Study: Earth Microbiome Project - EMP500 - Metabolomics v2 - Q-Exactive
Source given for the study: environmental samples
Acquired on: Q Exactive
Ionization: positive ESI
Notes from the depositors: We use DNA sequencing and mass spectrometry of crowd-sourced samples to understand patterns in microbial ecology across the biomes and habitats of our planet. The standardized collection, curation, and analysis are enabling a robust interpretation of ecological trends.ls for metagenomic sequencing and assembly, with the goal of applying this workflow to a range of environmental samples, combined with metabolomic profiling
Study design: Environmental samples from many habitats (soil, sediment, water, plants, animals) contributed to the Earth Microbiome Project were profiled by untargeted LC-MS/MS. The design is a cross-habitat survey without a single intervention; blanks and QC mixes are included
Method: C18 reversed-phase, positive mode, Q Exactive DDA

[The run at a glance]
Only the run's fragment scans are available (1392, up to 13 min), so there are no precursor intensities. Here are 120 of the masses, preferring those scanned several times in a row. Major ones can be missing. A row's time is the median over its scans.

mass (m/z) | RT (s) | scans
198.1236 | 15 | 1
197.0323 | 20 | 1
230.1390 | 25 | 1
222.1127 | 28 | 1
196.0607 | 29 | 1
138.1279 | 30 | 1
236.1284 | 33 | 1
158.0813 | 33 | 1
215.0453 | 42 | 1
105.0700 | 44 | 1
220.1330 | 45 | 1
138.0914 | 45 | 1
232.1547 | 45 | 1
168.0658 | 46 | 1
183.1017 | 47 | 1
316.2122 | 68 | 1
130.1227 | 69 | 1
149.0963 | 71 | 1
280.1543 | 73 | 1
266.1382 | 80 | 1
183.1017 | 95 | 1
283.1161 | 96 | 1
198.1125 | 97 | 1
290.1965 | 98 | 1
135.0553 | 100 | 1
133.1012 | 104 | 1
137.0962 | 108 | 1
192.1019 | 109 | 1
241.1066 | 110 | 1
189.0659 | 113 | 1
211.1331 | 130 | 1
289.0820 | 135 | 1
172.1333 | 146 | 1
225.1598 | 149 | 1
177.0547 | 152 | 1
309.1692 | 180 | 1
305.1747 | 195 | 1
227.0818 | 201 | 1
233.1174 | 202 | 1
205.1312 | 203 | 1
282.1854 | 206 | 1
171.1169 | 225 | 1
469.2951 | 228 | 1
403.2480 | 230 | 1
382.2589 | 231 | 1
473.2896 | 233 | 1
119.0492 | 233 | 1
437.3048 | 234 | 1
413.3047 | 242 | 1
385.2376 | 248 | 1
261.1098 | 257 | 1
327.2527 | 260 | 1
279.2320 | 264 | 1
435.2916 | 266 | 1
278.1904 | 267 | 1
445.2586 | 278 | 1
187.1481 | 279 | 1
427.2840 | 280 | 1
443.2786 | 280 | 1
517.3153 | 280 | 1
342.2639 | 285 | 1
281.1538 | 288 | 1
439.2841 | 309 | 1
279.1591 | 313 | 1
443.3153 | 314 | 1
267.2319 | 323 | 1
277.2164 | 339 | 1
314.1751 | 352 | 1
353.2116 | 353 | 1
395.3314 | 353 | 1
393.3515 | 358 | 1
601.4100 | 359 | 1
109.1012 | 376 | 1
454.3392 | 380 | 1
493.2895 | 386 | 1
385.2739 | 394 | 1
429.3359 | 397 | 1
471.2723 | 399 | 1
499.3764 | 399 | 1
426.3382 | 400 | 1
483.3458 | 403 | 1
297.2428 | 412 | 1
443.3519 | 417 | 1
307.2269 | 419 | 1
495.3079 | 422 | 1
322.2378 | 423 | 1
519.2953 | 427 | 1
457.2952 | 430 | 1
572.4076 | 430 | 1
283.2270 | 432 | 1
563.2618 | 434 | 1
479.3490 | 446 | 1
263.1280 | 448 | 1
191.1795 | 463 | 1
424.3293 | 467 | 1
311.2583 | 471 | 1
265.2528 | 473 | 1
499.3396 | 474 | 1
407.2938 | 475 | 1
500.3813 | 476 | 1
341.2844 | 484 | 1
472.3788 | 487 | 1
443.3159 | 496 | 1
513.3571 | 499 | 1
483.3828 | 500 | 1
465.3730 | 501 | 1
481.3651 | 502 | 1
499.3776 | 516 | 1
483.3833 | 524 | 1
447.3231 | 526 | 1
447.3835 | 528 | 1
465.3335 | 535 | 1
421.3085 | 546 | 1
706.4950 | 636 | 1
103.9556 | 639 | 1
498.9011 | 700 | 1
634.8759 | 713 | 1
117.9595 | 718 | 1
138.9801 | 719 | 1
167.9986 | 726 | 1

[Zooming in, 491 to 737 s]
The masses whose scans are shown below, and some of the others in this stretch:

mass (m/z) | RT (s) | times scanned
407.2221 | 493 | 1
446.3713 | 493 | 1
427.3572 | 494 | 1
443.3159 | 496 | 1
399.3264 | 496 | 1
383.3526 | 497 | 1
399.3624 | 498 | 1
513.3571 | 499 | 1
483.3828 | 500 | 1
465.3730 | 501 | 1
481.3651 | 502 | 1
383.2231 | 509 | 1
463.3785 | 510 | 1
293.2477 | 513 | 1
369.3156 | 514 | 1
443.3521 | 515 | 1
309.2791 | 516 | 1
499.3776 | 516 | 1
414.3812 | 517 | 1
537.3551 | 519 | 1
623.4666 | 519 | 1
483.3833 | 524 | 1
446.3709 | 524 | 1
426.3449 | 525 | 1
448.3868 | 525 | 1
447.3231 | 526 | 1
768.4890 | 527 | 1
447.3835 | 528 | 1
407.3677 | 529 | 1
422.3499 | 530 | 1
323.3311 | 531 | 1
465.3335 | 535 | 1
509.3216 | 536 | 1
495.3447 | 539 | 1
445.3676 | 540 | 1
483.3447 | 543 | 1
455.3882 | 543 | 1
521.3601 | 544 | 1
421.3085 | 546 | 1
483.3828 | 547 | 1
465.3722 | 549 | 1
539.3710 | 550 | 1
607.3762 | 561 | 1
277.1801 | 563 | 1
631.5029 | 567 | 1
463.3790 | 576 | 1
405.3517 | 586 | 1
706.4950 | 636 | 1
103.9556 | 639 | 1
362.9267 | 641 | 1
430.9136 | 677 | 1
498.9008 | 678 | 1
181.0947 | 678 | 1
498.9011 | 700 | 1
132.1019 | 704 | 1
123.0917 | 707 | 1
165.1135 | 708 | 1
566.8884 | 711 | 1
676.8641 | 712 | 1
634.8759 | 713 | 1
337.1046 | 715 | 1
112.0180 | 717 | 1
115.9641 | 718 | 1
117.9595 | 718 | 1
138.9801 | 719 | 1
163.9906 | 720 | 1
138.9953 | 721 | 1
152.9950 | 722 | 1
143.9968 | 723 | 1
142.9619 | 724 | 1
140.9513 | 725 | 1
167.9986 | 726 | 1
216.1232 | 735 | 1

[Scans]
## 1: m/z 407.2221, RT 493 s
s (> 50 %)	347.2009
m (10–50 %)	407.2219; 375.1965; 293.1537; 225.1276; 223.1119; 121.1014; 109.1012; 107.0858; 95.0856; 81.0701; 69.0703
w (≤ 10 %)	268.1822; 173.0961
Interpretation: Ion formula probably C26H31O4+. (p = 0.62).
Assigned peaks: 69.0703 C5H9+ | 81.0701 C6H9+ | 95.0856 C7H11+ | 107.0858 C8H11+ | 109.1012 C8H13+ | 173.0961 C12H13O+ | 223.1119 C16H15O+ | 225.1276 C16H17O+ | 293.1537 C20H21O2+ | 347.2009 C24H27O2+ loss of C2H4O2 | 375.1965 C25H27O3+ loss of CH4O | 407.2219 precursor

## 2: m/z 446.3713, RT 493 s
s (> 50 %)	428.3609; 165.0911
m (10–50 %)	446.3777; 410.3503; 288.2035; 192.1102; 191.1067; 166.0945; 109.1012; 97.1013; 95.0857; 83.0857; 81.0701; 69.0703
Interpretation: Ion formula probably C29H49O3+. The selected precursor is its M+1 isotope peak. (p = 0.90)

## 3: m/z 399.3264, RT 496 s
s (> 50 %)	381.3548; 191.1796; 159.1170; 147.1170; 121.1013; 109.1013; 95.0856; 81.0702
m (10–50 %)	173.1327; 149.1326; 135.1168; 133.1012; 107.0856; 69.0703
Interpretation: The ion is C27H43O2+. (p = 0.91).
Assigned peaks: 69.0703 C5H9+ | 81.0702 C6H9+ | 95.0856 C7H11+ | 107.0856 C8H11+ | 109.1013 C8H13+ | 191.1796 C14H23+

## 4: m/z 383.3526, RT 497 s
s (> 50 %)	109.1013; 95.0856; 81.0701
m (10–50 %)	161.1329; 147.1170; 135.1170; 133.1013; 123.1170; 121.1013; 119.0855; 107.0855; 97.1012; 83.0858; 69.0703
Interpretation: The ion is C24H47O3+. (p = 1.00).
Assigned peaks: 69.0703 C5H9+ | 81.0701 C6H9+ | 83.0858 C6H11+ | 95.0856 C7H11+ | 97.1012 C7H13+ | 107.0855 C8H11+ | 109.1013 C8H13+ | 119.0855 C9H11+

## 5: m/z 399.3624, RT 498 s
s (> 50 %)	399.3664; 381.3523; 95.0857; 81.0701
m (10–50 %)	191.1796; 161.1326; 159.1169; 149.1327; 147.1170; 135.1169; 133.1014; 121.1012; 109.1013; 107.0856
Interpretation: Level 3: related to the [M+H-H2O]+ ion of 7alpha-Hydroxycholesterol, CC(C)CCCC(C)C1CCC2C3C(O)C=C4CC(O)CCC4(C)C3CCC12C, with +CH2 (+14.0157 Da). That gives C28H47O+. Reads as one more CH2 (methylated form or homolog). The formula is firmer than the structure.
Assigned peaks: 81.0701 C6H9+ | 95.0857 C7H11+ | 107.0856 C8H11+ | 109.1013 C8H13+ | 381.3523 C28H45+ loss of H2O | 399.3664 precursor

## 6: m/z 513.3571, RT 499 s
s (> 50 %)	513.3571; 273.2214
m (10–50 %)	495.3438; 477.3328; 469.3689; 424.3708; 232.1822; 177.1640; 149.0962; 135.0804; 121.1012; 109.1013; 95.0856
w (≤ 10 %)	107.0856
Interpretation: Precursor ion composition C32H49O5+; no structure assigned.
Assigned peaks: 95.0856 C7H11+ | 107.0856 C8H11+ | 109.1013 C8H13+ | 135.0804 C9H11O+ | 149.0962 C10H13O+ | 177.1640 C13H21+ | 232.1822 C16H24O+• | 273.2214 C19H29O+ | 424.3708 C30H48O+• | 469.3689 C31H49O3+ loss of CO2 | 513.3571 precursor

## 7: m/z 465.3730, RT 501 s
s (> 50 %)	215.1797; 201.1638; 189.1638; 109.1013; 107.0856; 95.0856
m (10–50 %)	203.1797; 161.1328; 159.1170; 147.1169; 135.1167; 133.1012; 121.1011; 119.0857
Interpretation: The ion is C32H49O2+. (p = 0.91).
Assigned peaks: 95.0856 C7H11+ | 107.0856 C8H11+ | 109.1013 C8H13+ | 119.0857 C9H11+ | 189.1638 C14H21+ | 201.1638 C15H21+ | 203.1797 C15H23+ | 215.1797 C16H23+

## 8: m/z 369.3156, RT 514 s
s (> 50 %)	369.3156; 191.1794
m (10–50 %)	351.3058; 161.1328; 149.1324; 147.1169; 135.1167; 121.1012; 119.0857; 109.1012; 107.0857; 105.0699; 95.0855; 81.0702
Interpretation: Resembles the [M+H-H2O]+ spectrum of Allobetulin (CC1(C)CCC23CCC4(C)C(CCC5C6(C)CCC(O)C(C)(C)C6CCC54C)C2C1OC3, m/z 425.3778); the precursor differs by -C4H8. Ion formula C26H41O+. Treat the relationship as a lead only.
Assigned peaks: 81.0702 C6H9+ | 95.0855 C7H11+ | 105.0699 C8H9+ | 107.0857 C8H11+ | 109.1012 C8H13+ | 119.0857 C9H11+ | 191.1794 C14H23+ | 351.3058 C26H39+ loss of H2O | 369.3156 precursor

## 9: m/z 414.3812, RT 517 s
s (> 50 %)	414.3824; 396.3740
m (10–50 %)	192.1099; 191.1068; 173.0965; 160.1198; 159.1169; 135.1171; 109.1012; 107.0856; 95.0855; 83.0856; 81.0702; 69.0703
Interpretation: Ion formula probably C29H49O+. The selected precursor is its M+1 isotope peak. (p = 0.54)

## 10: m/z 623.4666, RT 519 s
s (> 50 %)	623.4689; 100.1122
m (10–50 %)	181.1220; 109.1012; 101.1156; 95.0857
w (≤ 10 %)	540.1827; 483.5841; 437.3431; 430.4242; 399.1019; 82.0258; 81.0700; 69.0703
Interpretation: By mass alone: 109.1012 C8H13+, 100.1122 C6H14N+, 95.0857 C7H11+, 81.0700 C6H9+, 69.0703 C5H9+. No formula scored well. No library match.

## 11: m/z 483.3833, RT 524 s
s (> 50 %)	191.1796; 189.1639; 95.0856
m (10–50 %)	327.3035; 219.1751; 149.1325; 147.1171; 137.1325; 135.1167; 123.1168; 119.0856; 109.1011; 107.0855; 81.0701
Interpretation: C32H51O3+; most likely C32H50O3 as [M+H]+. No structure assigned. (p = 0.87).
Assigned peaks: 81.0701 C6H9+ | 95.0856 C7H11+ | 107.0855 C8H11+ | 109.1011 C8H13+ | 119.0856 C9H11+ | 137.1325 C10H17+ | 189.1639 C14H21+ | 191.1796 C14H23+ | 219.1751 C15H23O+

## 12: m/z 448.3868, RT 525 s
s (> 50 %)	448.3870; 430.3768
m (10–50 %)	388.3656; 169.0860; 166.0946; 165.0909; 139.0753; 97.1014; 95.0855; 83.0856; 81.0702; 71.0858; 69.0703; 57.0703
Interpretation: Neutral losses: H2O to 430.3768, C2H4O2 to 388.3656. By mass alone: 97.1014 C7H13+, 95.0855 C7H11+, 83.0856 C6H11+, 81.0702 C6H9+, 71.0858 C5H11+, 69.0703 C5H9+, 57.0703 C4H9+. No formula scored well. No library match.

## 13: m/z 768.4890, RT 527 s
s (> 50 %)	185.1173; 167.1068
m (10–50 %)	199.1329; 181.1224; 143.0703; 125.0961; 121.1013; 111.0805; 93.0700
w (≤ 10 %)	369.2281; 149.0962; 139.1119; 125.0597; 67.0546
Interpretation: Neutral formula C41H66O12 ([M+NH4]+); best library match Monactin, SMILES CCC1CC2CCC(O2)C(C)C(=O)OC(C)CC2CCC(O2)C(C)C(=O)OC(C)CC2CCC(O2)C(C)C(=O)OC(C)CC2CCC(O2)C(C)C(=O)O1. Isomers are not excluded.
Assigned peaks: 67.0546 C5H7+ | 93.0700 C7H9+ | 111.0805 C7H11O+ | 125.0597 C7H9O2+ | 125.0961 C8H13O+ | 143.0703 C7H11O3+ | 149.0962 C10H13O+ | 167.1068 C10H15O2+ | 181.1224 C11H17O2+ | 185.1173 C10H17O3+ | 199.1329 C11H19O3+ | 369.2281 C20H33O6+

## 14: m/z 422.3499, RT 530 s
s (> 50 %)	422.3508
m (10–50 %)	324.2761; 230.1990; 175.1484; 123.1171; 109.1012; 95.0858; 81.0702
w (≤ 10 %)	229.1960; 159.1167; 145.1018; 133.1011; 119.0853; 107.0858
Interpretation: By mass alone: 119.0853 C9H11+, 109.1012 C8H13+, 107.0858 C8H11+, 95.0858 C7H11+, 81.0702 C6H9+. No formula scored well. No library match.

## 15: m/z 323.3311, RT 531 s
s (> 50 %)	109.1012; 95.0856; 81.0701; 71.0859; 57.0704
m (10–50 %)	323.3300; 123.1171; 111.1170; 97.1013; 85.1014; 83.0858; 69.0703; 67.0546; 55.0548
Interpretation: The ion is C22H43O+. (p = 0.99).
Assigned peaks: 55.0548 C4H7+ | 57.0704 C4H9+ | 67.0546 C5H7+ | 69.0703 C5H9+ | 71.0859 C5H11+ | 81.0701 C6H9+ | 83.0858 C6H11+ | 85.1014 C6H13+ | 95.0856 C7H11+ | 97.1013 C7H13+ | 109.1012 C8H13+ | 111.1170 C8H15+ | 323.3300 precursor

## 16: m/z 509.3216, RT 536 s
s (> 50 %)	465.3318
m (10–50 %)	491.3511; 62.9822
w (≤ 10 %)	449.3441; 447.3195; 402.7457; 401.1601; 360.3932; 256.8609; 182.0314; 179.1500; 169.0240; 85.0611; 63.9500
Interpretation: Neutral losses: CO2 to 465.3318. By mass alone: 169.0240 C6H5N2O4+. No formula scored well. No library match.

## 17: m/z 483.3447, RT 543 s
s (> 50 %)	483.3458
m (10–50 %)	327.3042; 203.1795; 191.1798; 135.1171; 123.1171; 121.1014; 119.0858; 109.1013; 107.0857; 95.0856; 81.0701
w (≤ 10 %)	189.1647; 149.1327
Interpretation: The ion is C29H48NaO4+. This ion alone may not settle the call. (p = 0.93).
Assigned peaks: 81.0701 C6H9+ | 95.0856 C7H11+ | 107.0857 C8H11+ | 109.1013 C8H13+ | 119.0858 C9H11+ | 189.1647 C14H21+ | 191.1798 C14H23+ | 203.1795 C15H23+ | 327.3042 C24H39+ | 483.3458 precursor

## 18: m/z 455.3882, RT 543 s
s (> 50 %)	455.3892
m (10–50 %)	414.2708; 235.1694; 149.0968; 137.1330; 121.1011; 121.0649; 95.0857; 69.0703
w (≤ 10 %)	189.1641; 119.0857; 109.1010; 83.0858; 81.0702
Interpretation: C31H51O2+; most likely C31H50O2 as [M+H]+. No structure assigned. (p = 0.84).
Assigned peaks: 69.0703 C5H9+ | 81.0702 C6H9+ | 83.0858 C6H11+ | 95.0857 C7H11+ | 109.1010 C8H13+ | 119.0857 C9H11+ | 121.0649 C8H9O+ | 137.1330 C10H17+ | 149.0968 C10H13O+ | 189.1641 C14H21+ | 235.1694 C15H23O2+ | 455.3892 precursor

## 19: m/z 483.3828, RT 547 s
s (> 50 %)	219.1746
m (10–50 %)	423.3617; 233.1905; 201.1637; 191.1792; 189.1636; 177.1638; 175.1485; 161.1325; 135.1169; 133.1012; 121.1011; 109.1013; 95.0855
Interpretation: C32H51O3+; most likely C32H50O3 as [M+H]+. No structure assigned. (p = 0.95).
Assigned peaks: 95.0855 C7H11+ | 109.1013 C8H13+ | 177.1638 C13H21+ | 189.1636 C14H21+ | 191.1792 C14H23+ | 201.1637 C15H21+ | 219.1746 C15H23O+ | 233.1905 C16H25O+ | 423.3617 C30H47O+ loss of C2H4O2

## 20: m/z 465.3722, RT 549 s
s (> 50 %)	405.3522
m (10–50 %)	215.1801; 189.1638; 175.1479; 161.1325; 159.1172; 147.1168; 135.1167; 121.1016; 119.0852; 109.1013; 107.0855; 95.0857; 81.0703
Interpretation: Elutes with scan 19, and the two masses fit one molecule, C32H50O3, as [M+H]+ there and [M+H-H2O]+ here. That would make the ion C32H49O2+.
Assigned peaks: 81.0703 C6H9+ | 95.0857 C7H11+ | 107.0855 C8H11+ | 109.1013 C8H13+ | 119.0852 C9H11+ | 189.1638 C14H21+ | 215.1801 C16H23+ | 405.3522 C30H45+ loss of C2H4O2

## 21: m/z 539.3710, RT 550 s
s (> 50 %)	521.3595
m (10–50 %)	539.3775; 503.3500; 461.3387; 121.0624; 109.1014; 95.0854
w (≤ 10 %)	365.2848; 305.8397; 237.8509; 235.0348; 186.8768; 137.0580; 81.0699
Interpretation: C32H52NaO5+; most likely C32H52O5 as [M+Na]+. No structure assigned. (p = 0.88).
Assigned peaks: 81.0699 C6H9+ | 95.0854 C7H11+ | 109.1014 C8H13+ | 121.0624 C6H10NaO+ | 137.0580 C6H10NaO2+ | 365.2848 C26H37O+ | 461.3387 C30H46NaO2+ loss of C2H6O3 | 521.3595 C32H50NaO4+ loss of H2O | 539.3775 precursor

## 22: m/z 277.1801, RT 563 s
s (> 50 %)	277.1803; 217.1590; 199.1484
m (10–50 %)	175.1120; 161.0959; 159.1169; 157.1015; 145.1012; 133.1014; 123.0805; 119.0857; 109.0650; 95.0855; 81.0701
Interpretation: The ion is C17H25O3+. (p = 1.00).
Assigned peaks: 81.0701 C6H9+ | 95.0855 C7H11+ | 109.0650 C7H9O+ | 119.0857 C9H11+ | 123.0805 C8H11O+ | 161.0959 C11H13O+ | 175.1120 C12H15O+ | 199.1484 C15H19+ loss of C2H6O3 | 217.1590 C15H21O+ loss of C2H4O2 | 277.1803 precursor

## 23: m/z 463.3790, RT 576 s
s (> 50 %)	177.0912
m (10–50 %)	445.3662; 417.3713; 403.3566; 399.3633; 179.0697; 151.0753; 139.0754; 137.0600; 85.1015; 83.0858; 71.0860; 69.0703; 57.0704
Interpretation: C29H51O4+; most likely C29H50O4 as [M+H]+. No structure assigned. (p = 0.85).
Chance of each structure for C29H50O4 [M+H]+: CC1=C(C)C(=O)C2(CCC(C)(O)CCCC(C)CCCC(C)CCCC(C)C)OC2(C)C1=O 12% | Alpha-Tocospiro A, CC(=O)C1(O)C(C)=C(C)C(=O)C12CCC(C)(CCCC(C)CCCC(C)CCCC(C)C)O2 8% | CC1=C(CCC(C)(O)CCCC(C)CCCC(C)CCCC(C)C)C(=O)C2(C)OC2(C)C1=O 8% | CC(=O)C12OC(C)(CCCC(C)CCCC(C)CCCC(C)C)CCC1(O)C(=O)C(C)=C2C 6% | CC1=C(C)C(=O)C2(CCC(C)(CCCC(C)CCCC(C)CCCC(C)C)O2)C(C)(O)C1=O 4% | not listed 62%
Assigned peaks: 57.0704 C4H9+ | 69.0703 C5H9+ | 71.0860 C5H11+ | 83.0858 C6H11+ | 85.1015 C6H13+ | 137.0600 C8H9O2+ | 139.0754 C8H11O2+ | 151.0753 C9H11O2+ | 177.0912 C11H13O2+ | 179.0697 C10H11O3+ | 399.3633 C28H47O+ loss of CH2O2 + H2O | 403.3566 C27H47O2+ loss of C2H4O2

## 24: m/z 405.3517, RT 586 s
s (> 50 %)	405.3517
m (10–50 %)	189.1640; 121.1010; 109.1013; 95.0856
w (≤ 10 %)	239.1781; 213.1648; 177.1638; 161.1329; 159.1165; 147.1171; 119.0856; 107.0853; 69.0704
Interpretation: The ion is C30H45+. (p = 0.98).
Assigned peaks: 69.0704 C5H9+ | 95.0856 C7H11+ | 107.0853 C8H11+ | 109.1013 C8H13+ | 119.0856 C9H11+ | 177.1638 C13H21+ | 189.1640 C14H21+ | 213.1648 C16H21+ | 405.3517 precursor

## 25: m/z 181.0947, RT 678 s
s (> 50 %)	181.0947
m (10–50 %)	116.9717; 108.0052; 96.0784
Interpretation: C7H14N2NaO2+; most likely C7H14N2O2 as [M+Na]+. No structure assigned. (p = 0.97).
Chance of each structure for C7H14N2O2 [M+Na]+: N-(diethylcarbamoyl)acetamide, CCN(CC)C(=O)NC(C)=O 25% | not listed 75%
Assigned peaks: 96.0784 C4H11NNa+ loss of C3H3NO2 | 108.0052 C3H3NNaO2+ loss of C4H11N | 181.0947 precursor

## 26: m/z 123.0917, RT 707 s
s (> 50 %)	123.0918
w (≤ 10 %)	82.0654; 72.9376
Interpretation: The ion is C7H11N2+. (p = 1.00).
Assigned peaks: 82.0654 C5H8N+ loss of C2H3N | 123.0918 precursor

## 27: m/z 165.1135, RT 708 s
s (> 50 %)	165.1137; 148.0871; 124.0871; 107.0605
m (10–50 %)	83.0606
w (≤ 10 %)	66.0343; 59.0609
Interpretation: The ion is C8H13N4+. (p = 1.00).
Assigned peaks: 59.0609 C2H7N2+ | 66.0343 C4H4N+ loss of C4H9N3 | 83.0606 C4H7N2+ loss of C4H6N2 | 107.0605 C6H7N2+ loss of C2H6N2 | 124.0871 C6H10N3+ loss of C2H3N | 148.0871 C8H10N3+ loss of NH3 | 165.1137 precursor

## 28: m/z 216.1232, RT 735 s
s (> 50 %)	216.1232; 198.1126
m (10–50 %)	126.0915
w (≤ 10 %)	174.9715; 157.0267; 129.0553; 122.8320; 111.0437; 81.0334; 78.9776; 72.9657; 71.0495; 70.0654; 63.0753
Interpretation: The ion is C10H18NO4+. (p = 1.00).
Assigned peaks: 70.0654 C4H8N+ | 71.0495 C4H7O+ | 81.0334 C5H5O+ | 111.0437 C6H7O2+ | 126.0915 C7H12NO+ loss of C3H6O3 | 129.0553 C6H9O3+ loss of C4H9NO | 198.1126 C10H16NO3+ loss of H2O | 216.1232 precursor

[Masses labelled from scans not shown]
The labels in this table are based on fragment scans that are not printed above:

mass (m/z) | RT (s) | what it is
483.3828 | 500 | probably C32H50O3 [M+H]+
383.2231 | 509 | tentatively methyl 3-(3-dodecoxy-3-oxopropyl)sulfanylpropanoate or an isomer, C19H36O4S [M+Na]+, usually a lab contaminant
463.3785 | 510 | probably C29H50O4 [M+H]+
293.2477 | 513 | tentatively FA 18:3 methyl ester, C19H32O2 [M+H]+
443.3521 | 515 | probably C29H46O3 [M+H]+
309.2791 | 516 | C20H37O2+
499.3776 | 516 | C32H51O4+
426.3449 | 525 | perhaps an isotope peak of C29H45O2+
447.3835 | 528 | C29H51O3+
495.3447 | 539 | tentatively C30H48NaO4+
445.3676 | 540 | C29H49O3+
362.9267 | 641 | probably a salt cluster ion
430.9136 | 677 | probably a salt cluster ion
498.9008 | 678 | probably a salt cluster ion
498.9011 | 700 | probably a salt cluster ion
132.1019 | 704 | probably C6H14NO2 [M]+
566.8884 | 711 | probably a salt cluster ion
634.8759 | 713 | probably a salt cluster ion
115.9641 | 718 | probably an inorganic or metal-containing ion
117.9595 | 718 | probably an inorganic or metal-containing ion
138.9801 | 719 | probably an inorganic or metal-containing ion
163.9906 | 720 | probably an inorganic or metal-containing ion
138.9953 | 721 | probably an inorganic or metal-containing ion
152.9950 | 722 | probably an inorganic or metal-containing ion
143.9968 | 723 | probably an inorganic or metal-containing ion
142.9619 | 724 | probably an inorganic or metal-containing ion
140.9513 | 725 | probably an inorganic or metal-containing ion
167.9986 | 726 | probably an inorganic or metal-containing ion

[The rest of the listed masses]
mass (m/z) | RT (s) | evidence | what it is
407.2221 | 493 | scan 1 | tentatively C26H31O4+
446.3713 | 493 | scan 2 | perhaps an isotope peak of C29H49O3+
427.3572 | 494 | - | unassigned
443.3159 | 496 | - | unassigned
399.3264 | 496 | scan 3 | C27H43O2+
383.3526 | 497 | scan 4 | C24H47O3+
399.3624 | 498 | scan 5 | C28H47O+
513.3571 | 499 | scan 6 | C32H49O5+
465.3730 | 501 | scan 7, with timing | probably [M+H-H2O]+ of the molecule that gives 483.3828 (C32H50O3)
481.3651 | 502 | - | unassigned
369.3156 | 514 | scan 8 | C26H41O+
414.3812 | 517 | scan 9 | perhaps an isotope peak of C29H49O+
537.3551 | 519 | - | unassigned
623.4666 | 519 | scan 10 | unassigned
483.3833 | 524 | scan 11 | probably C32H50O3 [M+H]+
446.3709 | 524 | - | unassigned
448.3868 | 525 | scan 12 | unassigned
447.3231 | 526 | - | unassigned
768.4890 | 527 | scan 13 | putatively Monactin, C41H66O12 [M+NH4]+
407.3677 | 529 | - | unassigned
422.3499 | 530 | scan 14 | unassigned
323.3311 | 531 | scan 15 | C22H43O+
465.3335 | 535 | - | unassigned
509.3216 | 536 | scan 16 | unassigned
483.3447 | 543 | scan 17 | probably C29H48NaO4+
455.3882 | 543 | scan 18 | probably C31H50O2 [M+H]+
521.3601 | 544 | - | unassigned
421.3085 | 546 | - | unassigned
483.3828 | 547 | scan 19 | probably C32H50O3 [M+H]+
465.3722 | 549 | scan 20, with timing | probably [M+H-H2O]+ of the molecule that gives 483.3828 (C32H50O3)
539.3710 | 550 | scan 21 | probably C32H52O5 [M+Na]+
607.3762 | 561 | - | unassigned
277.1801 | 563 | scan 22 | C17H25O3+
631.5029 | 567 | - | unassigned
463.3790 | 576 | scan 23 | probably C29H50O4 [M+H]+
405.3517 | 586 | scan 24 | C30H45+
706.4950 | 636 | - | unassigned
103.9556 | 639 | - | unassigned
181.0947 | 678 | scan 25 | probably C7H14N2O2 [M+Na]+
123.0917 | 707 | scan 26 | C7H11N2+
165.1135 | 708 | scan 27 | C8H13N4+
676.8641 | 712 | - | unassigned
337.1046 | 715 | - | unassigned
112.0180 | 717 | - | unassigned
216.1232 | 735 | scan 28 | C10H18NO4+

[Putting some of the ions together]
- At 500 s, 2 masses probably come from one molecule, C32H50O3: 483.3828 [M+H]+ and 465.3730 [M+H-H2O]+.
- At 547 s, 2 masses probably come from one molecule, C32H50O3: 483.3828 [M+H]+ and 465.3722 [M+H-H2O]+.